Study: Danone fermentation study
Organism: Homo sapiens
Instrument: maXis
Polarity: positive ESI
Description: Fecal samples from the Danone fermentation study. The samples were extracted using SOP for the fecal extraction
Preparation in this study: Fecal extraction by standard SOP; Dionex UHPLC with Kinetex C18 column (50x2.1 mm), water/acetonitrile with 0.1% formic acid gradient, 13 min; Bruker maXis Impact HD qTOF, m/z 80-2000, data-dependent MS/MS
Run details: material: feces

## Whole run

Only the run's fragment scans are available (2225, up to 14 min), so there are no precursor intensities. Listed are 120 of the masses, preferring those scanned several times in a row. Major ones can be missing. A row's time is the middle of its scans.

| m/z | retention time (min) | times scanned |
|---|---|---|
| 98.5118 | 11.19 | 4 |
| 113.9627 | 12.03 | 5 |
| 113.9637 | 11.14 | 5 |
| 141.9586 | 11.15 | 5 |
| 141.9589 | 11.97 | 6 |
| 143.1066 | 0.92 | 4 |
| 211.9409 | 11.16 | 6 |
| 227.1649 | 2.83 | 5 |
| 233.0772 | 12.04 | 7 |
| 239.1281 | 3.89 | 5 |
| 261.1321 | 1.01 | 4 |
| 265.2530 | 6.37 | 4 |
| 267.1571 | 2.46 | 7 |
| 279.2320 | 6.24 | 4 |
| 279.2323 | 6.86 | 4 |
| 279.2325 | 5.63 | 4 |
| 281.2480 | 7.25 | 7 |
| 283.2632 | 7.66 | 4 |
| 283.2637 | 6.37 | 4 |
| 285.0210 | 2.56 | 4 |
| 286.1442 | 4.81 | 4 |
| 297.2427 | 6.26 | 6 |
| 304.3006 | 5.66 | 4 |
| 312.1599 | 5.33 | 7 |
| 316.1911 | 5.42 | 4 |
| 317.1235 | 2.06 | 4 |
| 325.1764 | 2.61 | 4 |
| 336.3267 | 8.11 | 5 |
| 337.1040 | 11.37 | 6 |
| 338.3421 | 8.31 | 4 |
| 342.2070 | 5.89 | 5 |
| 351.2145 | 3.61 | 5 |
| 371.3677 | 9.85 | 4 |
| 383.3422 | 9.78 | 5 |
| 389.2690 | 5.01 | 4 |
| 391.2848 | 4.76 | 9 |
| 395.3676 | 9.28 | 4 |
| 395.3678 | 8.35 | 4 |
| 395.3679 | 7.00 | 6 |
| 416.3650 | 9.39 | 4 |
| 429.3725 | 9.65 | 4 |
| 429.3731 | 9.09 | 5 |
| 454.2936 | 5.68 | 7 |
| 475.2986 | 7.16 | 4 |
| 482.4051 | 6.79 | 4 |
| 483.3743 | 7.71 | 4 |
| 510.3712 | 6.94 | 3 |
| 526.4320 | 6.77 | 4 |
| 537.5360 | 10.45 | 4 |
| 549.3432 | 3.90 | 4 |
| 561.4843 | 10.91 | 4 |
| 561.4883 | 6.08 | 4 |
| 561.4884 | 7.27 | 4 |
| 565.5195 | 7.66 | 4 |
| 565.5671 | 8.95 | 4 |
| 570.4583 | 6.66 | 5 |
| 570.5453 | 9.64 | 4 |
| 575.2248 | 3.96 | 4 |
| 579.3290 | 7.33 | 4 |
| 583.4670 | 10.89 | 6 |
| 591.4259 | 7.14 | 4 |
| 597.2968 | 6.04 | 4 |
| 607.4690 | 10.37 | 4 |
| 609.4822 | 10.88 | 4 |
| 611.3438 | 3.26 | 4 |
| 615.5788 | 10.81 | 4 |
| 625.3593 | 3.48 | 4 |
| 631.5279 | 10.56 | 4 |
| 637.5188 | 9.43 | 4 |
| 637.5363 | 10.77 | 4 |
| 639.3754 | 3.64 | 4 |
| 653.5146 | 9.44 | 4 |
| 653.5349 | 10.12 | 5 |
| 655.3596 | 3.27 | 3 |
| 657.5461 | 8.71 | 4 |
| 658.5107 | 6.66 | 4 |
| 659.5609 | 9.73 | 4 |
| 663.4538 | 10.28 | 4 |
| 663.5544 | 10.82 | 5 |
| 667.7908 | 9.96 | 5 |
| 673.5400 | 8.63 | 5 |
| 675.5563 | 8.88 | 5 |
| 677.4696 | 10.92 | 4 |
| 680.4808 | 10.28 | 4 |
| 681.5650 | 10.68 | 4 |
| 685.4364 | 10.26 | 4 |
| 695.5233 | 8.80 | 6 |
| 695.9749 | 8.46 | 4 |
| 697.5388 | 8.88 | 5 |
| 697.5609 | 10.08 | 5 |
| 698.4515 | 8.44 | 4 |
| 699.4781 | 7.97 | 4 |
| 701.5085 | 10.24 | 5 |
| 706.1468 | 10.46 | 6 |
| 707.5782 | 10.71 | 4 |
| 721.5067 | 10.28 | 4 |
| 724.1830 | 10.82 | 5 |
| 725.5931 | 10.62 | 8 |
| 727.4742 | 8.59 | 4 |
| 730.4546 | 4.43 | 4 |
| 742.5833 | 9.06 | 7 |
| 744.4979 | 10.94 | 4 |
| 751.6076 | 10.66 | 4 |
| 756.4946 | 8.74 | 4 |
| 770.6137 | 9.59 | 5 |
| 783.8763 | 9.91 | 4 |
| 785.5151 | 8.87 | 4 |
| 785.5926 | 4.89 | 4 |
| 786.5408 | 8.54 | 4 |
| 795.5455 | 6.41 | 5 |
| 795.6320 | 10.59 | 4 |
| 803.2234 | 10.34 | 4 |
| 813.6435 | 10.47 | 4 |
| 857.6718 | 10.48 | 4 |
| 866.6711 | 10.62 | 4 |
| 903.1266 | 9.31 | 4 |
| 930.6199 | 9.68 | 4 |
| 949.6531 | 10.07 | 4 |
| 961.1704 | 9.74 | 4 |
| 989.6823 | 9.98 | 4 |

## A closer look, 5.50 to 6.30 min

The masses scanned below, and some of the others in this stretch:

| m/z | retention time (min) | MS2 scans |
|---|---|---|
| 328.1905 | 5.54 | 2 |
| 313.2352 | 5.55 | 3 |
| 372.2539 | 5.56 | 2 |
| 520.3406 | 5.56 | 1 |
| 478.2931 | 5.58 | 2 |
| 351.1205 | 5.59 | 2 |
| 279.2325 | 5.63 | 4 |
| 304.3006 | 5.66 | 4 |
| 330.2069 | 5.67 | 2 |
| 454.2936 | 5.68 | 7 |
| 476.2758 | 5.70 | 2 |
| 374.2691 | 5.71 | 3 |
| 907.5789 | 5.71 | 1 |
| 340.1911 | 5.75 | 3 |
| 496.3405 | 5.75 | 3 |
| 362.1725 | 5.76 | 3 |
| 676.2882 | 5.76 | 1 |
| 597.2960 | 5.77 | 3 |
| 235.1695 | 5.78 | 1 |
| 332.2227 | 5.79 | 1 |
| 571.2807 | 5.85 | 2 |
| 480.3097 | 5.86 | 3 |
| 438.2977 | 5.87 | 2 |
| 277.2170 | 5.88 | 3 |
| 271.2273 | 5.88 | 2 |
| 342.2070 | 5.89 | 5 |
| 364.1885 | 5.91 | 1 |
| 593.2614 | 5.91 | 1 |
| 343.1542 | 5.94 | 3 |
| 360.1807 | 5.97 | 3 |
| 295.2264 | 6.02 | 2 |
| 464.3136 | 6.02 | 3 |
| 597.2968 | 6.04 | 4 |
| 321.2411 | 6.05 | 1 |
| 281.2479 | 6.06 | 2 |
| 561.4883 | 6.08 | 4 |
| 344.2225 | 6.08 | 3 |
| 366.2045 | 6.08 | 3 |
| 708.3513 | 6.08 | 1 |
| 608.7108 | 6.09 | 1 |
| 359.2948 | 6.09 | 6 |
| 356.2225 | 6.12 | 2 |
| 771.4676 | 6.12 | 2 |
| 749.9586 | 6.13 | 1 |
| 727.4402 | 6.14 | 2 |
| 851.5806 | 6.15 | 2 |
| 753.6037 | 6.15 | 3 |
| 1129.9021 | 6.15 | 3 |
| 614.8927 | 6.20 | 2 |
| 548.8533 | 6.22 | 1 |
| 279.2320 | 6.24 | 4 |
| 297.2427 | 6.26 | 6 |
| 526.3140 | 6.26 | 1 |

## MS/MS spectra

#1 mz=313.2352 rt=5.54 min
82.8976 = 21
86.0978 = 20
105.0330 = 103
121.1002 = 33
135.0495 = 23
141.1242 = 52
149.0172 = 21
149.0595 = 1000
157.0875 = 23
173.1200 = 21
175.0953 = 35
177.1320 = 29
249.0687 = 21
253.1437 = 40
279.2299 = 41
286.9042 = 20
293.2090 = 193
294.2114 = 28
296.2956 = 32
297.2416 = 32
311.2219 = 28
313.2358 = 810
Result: Ion formula C16H34NaO4+; adduct and structure open. Another ion of the same compound would help confirm this.

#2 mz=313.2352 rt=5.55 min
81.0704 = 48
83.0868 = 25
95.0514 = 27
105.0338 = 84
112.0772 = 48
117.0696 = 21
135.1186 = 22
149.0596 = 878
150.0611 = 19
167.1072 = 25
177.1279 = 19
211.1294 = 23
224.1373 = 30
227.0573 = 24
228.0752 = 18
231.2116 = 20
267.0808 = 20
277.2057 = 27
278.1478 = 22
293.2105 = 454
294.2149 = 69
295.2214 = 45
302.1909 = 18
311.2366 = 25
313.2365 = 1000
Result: Ion formula C16H34NaO4+; adduct and structure open. Another ion of the same compound would help confirm this.

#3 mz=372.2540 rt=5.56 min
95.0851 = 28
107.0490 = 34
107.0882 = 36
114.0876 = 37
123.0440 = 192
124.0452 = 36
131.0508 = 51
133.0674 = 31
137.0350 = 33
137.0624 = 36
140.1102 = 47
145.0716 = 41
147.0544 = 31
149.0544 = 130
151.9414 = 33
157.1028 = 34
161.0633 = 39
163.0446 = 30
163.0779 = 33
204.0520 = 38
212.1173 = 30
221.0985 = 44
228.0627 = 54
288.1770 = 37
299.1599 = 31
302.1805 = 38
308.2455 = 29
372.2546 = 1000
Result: Ion formula C23H34NO3+; adduct and structure open. A better scan would help confirm this.

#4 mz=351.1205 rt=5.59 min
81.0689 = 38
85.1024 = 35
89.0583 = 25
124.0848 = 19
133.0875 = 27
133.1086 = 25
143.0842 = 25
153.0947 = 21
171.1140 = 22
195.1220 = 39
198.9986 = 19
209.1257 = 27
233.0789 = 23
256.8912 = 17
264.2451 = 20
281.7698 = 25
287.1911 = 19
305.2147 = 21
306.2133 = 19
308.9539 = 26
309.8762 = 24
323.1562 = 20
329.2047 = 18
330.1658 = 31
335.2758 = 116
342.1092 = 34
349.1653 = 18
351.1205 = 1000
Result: Ion formula C19H20NaO5+; adduct and structure open. Another ion of the same compound would help confirm this.

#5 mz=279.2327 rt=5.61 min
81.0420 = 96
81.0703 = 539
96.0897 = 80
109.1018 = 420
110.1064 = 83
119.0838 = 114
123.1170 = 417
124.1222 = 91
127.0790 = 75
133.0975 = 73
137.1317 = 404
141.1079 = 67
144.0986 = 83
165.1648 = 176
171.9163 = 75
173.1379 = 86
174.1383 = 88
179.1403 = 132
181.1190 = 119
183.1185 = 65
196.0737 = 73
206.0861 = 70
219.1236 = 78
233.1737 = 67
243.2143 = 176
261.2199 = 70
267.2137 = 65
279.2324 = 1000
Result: Assigned product ions: 137.1317 C10H17+, 123.1170 C9H15+, 109.1018 C8H13+, 81.0703 C6H9+. Ion formula C18H31O2+; adduct and structure open.

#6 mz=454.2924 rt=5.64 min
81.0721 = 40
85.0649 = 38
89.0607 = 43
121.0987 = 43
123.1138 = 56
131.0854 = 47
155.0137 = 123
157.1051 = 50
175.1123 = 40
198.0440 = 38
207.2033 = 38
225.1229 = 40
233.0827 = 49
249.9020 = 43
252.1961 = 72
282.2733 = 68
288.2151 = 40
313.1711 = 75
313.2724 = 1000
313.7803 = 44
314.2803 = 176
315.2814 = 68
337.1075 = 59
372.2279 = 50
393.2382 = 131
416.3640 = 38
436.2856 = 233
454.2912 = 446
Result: Level 3: LPE 16:0 | C21H44NO7P | [M+H]+. Branching and the place of the chain on the backbone are not determined.

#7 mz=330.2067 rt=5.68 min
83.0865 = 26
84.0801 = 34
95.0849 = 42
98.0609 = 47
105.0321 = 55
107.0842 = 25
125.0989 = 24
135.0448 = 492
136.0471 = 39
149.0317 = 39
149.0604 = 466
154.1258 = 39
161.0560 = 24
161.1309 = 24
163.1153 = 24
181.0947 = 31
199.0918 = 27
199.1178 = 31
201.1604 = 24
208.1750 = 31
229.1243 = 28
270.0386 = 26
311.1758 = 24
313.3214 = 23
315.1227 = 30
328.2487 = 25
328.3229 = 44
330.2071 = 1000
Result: Ion formula C20H28NO3+; adduct and structure open. Estimated probability 0.96.

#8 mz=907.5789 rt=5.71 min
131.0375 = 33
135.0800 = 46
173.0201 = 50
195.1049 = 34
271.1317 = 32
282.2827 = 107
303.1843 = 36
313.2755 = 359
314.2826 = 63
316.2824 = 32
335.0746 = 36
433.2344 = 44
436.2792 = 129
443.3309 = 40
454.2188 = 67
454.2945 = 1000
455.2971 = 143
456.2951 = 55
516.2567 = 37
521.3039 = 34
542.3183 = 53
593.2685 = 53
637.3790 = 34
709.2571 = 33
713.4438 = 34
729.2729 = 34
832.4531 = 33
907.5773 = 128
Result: Appears at about the same time as scan 6, and the two masses fit one molecule, C21H44NO7P, as [M+H]+ there and [2M+H]+ here. That would make the ion C42H89N2O14P2+.

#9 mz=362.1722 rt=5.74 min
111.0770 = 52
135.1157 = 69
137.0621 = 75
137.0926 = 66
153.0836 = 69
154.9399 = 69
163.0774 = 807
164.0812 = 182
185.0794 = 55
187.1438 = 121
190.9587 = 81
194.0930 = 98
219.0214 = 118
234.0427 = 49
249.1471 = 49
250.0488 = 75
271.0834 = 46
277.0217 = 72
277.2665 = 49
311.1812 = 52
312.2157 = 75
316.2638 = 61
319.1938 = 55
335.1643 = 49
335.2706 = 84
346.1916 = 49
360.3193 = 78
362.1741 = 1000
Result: Best ion formula, uncertain: C21H25NNaO3+. Another ion of the same compound would help confirm this.

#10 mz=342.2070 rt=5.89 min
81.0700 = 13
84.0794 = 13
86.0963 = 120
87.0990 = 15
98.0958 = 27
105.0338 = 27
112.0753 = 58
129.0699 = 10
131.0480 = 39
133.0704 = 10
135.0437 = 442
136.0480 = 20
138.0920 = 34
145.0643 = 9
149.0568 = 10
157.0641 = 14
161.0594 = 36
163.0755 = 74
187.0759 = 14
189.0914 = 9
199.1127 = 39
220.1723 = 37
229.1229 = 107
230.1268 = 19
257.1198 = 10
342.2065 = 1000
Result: Assigned product ions: 229.1229 C15H17O2+, 199.1127 C14H15O+, 161.0594 C10H9O2+, 135.0437 C8H7O2+, 112.0753 C6H10NO+, 86.0963 C5H12N+. Level 3: C21H27NO3 | [M+H]+ | Pipernonaline or isomer | O=C(C=CCCCCC=Cc1ccc2c(c1)OCO2)N1CCCCC1

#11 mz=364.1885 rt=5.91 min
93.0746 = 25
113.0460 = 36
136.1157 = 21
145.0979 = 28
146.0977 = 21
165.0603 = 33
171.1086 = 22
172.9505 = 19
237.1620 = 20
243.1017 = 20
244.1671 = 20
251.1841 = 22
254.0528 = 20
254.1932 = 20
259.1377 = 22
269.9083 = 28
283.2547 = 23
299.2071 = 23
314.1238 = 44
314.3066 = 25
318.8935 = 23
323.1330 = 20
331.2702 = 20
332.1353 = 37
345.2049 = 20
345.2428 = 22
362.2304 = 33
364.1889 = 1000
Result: Appears at about the same time as scan 10, and the two masses fit one molecule, C21H27NO3, as [M+H]+ there and [M+Na]+ here. That would make the ion C21H27NNaO3+.

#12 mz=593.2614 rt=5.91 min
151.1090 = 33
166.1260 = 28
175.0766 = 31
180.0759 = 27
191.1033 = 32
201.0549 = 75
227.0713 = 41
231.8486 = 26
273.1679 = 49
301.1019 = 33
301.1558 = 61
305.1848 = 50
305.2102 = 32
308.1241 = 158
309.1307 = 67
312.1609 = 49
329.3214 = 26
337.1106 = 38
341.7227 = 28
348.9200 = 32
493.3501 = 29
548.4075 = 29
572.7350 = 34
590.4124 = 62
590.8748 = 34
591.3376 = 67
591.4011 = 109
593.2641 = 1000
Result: Best ion formula, uncertain: C34H38N2NaO6+. Another ion of the same compound would help confirm this. Estimated probability 0.90.

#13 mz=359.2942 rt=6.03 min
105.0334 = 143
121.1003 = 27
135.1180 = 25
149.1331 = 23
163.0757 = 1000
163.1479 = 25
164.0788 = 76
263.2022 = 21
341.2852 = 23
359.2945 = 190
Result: Ion formula C24H39O2+; adduct and structure open. Estimated probability 0.98.

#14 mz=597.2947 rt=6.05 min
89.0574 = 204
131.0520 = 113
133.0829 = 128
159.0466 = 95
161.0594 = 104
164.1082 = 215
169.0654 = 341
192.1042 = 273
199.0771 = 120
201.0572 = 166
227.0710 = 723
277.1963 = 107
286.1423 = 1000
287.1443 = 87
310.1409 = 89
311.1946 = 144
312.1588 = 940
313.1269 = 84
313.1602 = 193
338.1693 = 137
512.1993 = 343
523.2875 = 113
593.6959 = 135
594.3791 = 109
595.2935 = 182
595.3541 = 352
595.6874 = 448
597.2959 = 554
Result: Ion C36H41N2O6+, likely [M+H]+ of C36H40N2O6; structure open. A better scan would help confirm this. Estimated probability 0.91.
Chance of each structure for C36H40N2O6 [M+H]+: 0.07 O=C(C1C=CC(C=Cc2ccc3c(c2)OCO3)C(C=Cc2ccc3c(c2)OCO3)C1C(=O)N1CCCCC1)N1CCCCC1; 0.04 Pipercyclobutanamide B, O=C(C=CC1C(C=CC=Cc2ccc3c(c2)OCO3)C(C(=O)N2CCCCC2)C1c1ccc2c(c1)OCO2)N1CCCCC1; 0.04 O=C(C=CC1C(C=Cc2ccc3c(c2)OCO3)C(C=Cc2ccc3c(c2)OCO3)C1C(=O)N1CCCCC1)N1CCCCC1; 0.03 O=C(C=CC1C(C=Cc2ccc3c(c2)OCO3)C(C=CC(=O)N2CCCCC2)C1c1ccc2c(c1)OCO2)N1CCCCC1 (in silico); 0.82 not listed

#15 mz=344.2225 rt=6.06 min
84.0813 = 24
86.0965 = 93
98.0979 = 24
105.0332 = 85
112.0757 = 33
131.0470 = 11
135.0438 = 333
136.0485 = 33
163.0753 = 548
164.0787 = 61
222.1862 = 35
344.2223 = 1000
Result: Tentatively Piperolein B, O=C(CCCCCCC=Cc1ccc2c(c1)OCO2)N1CCCCC1 (C21H29NO3, [M+H]+). Estimated probability 0.54. Likely class: Benzodioxoles. A better scan would help confirm this.
Chance of each structure for C21H29NO3 [M+H]+: 0.54 Piperolein B, O=C(CCCCCCC=Cc1ccc2c(c1)OCO2)N1CCCCC1; 0.46 not listed

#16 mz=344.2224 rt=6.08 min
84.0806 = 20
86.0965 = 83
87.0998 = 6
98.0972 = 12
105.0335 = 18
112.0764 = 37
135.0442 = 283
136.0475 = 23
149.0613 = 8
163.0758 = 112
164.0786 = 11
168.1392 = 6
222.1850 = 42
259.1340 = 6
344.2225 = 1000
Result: C21H29NO3, [M+H]+: Piperolein B or an isomer (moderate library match). O=C(CCCCCCC=Cc1ccc2c(c1)OCO2)N1CCCCC1

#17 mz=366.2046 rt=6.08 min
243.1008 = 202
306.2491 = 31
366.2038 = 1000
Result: Elutes with scan 15, and together they fit one molecule, C21H29NO3, as [M+H]+ there and [M+Na]+ here. The ion is then C21H29NNaO3+.

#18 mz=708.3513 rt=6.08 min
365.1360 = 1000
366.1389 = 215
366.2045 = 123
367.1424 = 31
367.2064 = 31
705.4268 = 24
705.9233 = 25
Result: Candidate ion formulas, none certain: C36H55NO11P+, score 0.10. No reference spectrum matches.

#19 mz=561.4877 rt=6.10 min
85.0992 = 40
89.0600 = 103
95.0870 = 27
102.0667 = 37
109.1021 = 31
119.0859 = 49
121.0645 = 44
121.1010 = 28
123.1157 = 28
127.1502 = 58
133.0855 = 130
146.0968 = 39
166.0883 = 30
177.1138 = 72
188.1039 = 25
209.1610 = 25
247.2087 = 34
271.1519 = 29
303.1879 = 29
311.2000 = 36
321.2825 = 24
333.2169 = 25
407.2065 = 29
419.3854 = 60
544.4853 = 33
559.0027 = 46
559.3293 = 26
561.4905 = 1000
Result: Assigned product ions: 121.0645 C8H9O+, 119.0859 C9H11+, 109.1021 C8H13+. Best ion formula, uncertain: C36H65O4+.

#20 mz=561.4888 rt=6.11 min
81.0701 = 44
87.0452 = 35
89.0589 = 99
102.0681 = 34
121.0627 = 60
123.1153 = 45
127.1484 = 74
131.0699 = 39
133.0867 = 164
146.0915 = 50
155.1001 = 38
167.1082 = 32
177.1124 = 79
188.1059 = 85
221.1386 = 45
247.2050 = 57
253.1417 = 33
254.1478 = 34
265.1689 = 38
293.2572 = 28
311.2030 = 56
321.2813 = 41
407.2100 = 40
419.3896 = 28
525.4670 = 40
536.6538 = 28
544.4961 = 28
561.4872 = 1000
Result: Mass differences fit 2 H2O to 525.4670. Peaks explained: 247.2050 C17H27O+, 127.1484 C9H19+. Best ion formula, uncertain: C36H65O4+.

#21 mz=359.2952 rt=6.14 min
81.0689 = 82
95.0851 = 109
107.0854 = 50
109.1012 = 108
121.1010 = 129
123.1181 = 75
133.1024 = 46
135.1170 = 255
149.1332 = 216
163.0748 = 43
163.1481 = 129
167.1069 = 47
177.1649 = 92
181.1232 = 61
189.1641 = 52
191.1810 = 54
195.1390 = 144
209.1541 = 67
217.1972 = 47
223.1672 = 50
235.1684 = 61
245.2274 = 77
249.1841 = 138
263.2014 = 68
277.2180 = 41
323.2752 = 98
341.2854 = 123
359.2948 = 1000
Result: Mass differences fit H2O to 341.2854, 2 H2O to 323.2752. Assigned product ions: 149.1332 C11H17+, 135.1170 C10H15+. Tentatively Lithocholic acid, CC(CCC(=O)O)C1CCC2C3CCC4CC(O)CCC4(C)C3CCC12C (C24H40O3, [M+H-H2O]+). Estimated probability 0.53.
Chance of each structure for C24H40O3 [M+H-H2O]+: 0.53 Lithocholic acid, CC(CCC(=O)O)C1CCC2C3CCC4CC(O)CCC4(C)C3CCC12C; 0.04 CC(CCC(=O)O)C1CCC2C3CCC4(O)CCCCC4(C)C3CCC12C; 0.04 CC(CCC(=O)O)C1CCC2C3CCC4CCCC(O)C4(C)C3CCC12C; 0.39 not listed

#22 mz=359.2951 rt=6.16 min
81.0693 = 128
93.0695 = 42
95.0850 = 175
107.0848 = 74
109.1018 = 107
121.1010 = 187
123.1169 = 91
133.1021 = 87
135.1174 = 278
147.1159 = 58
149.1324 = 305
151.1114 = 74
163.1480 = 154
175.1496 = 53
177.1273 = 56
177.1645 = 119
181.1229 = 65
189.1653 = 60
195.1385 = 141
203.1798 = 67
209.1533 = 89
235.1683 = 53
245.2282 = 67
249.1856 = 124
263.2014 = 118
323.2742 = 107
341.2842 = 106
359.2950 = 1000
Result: Mass differences fit H2O to 341.2842, 2 H2O to 323.2742. Tentatively Lithocholic acid, CC(CCC(=O)O)C1CCC2C3CCC4CC(O)CCC4(C)C3CCC12C (C24H40O3, [M+H-H2O]+). Estimated probability 0.59.
Chance of each structure for C24H40O3 [M+H-H2O]+: 0.59 Lithocholic acid, CC(CCC(=O)O)C1CCC2C3CCC4CC(O)CCC4(C)C3CCC12C; 0.04 CC(CCC(=O)O)C1CCC2C3CCC4CCCC(O)C4(C)C3CCC12C; 0.03 7alpha-Hydroxy-5beta-cholan-24-oic Acid, CC(CCC(=O)O)C1CCC2C3C(O)CC4CCCCC4(C)C3CCC12C; 0.34 not listed

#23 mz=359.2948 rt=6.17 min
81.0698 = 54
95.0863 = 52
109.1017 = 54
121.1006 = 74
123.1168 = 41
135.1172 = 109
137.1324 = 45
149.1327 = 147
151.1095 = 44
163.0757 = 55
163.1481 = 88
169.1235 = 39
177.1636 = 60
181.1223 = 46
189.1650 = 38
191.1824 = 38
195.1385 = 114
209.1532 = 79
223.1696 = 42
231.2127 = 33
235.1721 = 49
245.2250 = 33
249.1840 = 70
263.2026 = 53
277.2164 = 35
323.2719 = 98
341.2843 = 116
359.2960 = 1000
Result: Mass differences fit H2O to 341.2843. Assigned ions: 341.2843 C24H37O+, 195.1385 C12H19O2+, 149.1327 C11H17+. Tentatively Lithocholic acid, CC(CCC(=O)O)C1CCC2C3CCC4CC(O)CCC4(C)C3CCC12C (C24H40O3, [M+H-H2O]+). Estimated probability 0.53.
Chance of each structure for C24H40O3 [M+H-H2O]+: 0.53 Lithocholic acid, CC(CCC(=O)O)C1CCC2C3CCC4CC(O)CCC4(C)C3CCC12C; 0.04 CC(CCC(=O)O)C1CCC2C3CCC4(O)CCCCC4(C)C3CCC12C; 0.04 CC(CCC(=O)O)C1CCC2C3CCC4CCCC(O)C4(C)C3CCC12C; 0.39 not listed

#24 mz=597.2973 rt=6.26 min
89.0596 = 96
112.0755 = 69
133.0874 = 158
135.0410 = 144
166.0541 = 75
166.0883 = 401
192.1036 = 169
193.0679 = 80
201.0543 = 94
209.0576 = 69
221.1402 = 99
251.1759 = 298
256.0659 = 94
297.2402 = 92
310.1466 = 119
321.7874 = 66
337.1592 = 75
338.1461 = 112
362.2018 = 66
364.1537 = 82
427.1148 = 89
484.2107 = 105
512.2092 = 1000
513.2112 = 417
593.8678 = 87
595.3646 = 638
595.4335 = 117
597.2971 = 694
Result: Best ion formula, uncertain: C36H41N2O6+. A better scan would help confirm this.

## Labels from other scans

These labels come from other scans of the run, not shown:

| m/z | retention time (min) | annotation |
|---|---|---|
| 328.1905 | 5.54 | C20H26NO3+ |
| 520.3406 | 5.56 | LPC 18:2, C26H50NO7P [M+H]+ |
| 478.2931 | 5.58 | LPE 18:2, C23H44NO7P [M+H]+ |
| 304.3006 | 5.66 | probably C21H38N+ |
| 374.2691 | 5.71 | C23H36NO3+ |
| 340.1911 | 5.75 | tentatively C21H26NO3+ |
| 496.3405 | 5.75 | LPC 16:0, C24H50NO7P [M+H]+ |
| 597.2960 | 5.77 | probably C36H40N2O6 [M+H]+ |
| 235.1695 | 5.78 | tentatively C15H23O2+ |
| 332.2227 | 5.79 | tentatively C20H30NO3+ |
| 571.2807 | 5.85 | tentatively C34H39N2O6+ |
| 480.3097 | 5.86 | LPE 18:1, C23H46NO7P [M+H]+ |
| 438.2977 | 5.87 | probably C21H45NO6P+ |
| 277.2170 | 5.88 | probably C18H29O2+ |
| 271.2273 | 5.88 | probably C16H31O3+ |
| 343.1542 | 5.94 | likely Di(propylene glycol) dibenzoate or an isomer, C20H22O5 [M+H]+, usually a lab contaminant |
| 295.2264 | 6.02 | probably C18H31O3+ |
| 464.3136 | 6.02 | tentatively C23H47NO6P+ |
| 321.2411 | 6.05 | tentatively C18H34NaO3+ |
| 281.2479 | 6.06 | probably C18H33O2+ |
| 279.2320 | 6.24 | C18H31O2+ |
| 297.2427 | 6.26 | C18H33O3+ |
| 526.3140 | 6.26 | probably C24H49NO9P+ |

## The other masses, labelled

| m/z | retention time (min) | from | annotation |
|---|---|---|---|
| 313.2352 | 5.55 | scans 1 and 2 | probably C16H34NaO4+ |
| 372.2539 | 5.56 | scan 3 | probably C23H34NO3+ |
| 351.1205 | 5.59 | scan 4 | probably C19H20NaO5+ |
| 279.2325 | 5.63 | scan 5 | probably C18H31O2+ |
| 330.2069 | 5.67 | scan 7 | C20H28NO3+ |
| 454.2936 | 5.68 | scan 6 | LPE 16:0, C21H44NO7P [M+H]+ |
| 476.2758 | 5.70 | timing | probably [M+Na]+ of the molecule that gives 454.2936 (LPE 16:0) |
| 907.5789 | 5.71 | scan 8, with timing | probably [2M+H]+ of the molecule that gives 454.2936 (LPE 16:0) |
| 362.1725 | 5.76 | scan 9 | tentatively C21H25NNaO3+ |
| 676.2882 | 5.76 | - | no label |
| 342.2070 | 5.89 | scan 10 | tentatively Pipernonaline or an isomer, C21H27NO3 [M+H]+ |
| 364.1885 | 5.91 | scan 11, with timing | probably [M+Na]+ of the molecule that gives 342.2070 (tentatively Pipernonaline or an isomer) |
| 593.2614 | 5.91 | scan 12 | tentatively C34H38N2NaO6+ |
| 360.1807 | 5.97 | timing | probably [M+NH4]+ of the molecule that gives 343.1542 (likely Di(propylene glycol) dibenzoate or an isomer), usually a lab contaminant |
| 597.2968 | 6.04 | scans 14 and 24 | probably C36H40N2O6 [M+H]+ |
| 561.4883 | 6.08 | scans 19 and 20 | tentatively C36H65O4+ |
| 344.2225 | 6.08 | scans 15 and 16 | tentatively Piperolein B, C21H29NO3 [M+H]+ |
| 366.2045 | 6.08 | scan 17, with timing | probably [M+Na]+ of the molecule that gives 344.2225 (tentatively Piperolein B) |
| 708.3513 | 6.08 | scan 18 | no label |
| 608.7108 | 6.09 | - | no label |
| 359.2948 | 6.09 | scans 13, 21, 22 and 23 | tentatively Lithocholic acid, C24H40O3 [M+H-H2O]+ |
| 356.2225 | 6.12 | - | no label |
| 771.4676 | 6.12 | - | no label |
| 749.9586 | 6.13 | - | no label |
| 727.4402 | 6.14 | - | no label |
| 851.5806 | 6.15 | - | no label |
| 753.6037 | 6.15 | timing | probably [2M+H]+ of the molecule that gives 359.2948 (tentatively Lithocholic acid) |
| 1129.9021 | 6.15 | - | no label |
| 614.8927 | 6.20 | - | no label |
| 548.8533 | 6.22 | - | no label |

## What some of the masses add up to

- At 5.68 min, 3 masses probably come from one molecule, LPE 16:0 (C21H44NO7P): 454.2936 [M+H]+, 476.2758 [M+Na]+ and 907.5789 [2M+H]+.
- At 5.89 min, 2 masses probably come from one molecule, tentatively Pipernonaline or an isomer (C21H27NO3): 342.2070 [M+H]+ and 364.1885 [M+Na]+.
- At 5.94 min, 2 masses probably come from one molecule, likely Di(propylene glycol) dibenzoate or an isomer (C20H22O5), usually a lab contaminant: 343.1542 [M+H]+ and 360.1807 [M+NH4]+.
- At 6.08 min, 2 masses probably come from one molecule, tentatively Piperolein B (C21H29NO3): 344.2225 [M+H]+ and 366.2045 [M+Na]+.
- At 6.09 min, 2 masses probably come from one molecule, tentatively Lithocholic acid (C24H40O3): 359.2948 [M+H-H2O]+ and 753.6037 [2M+H]+.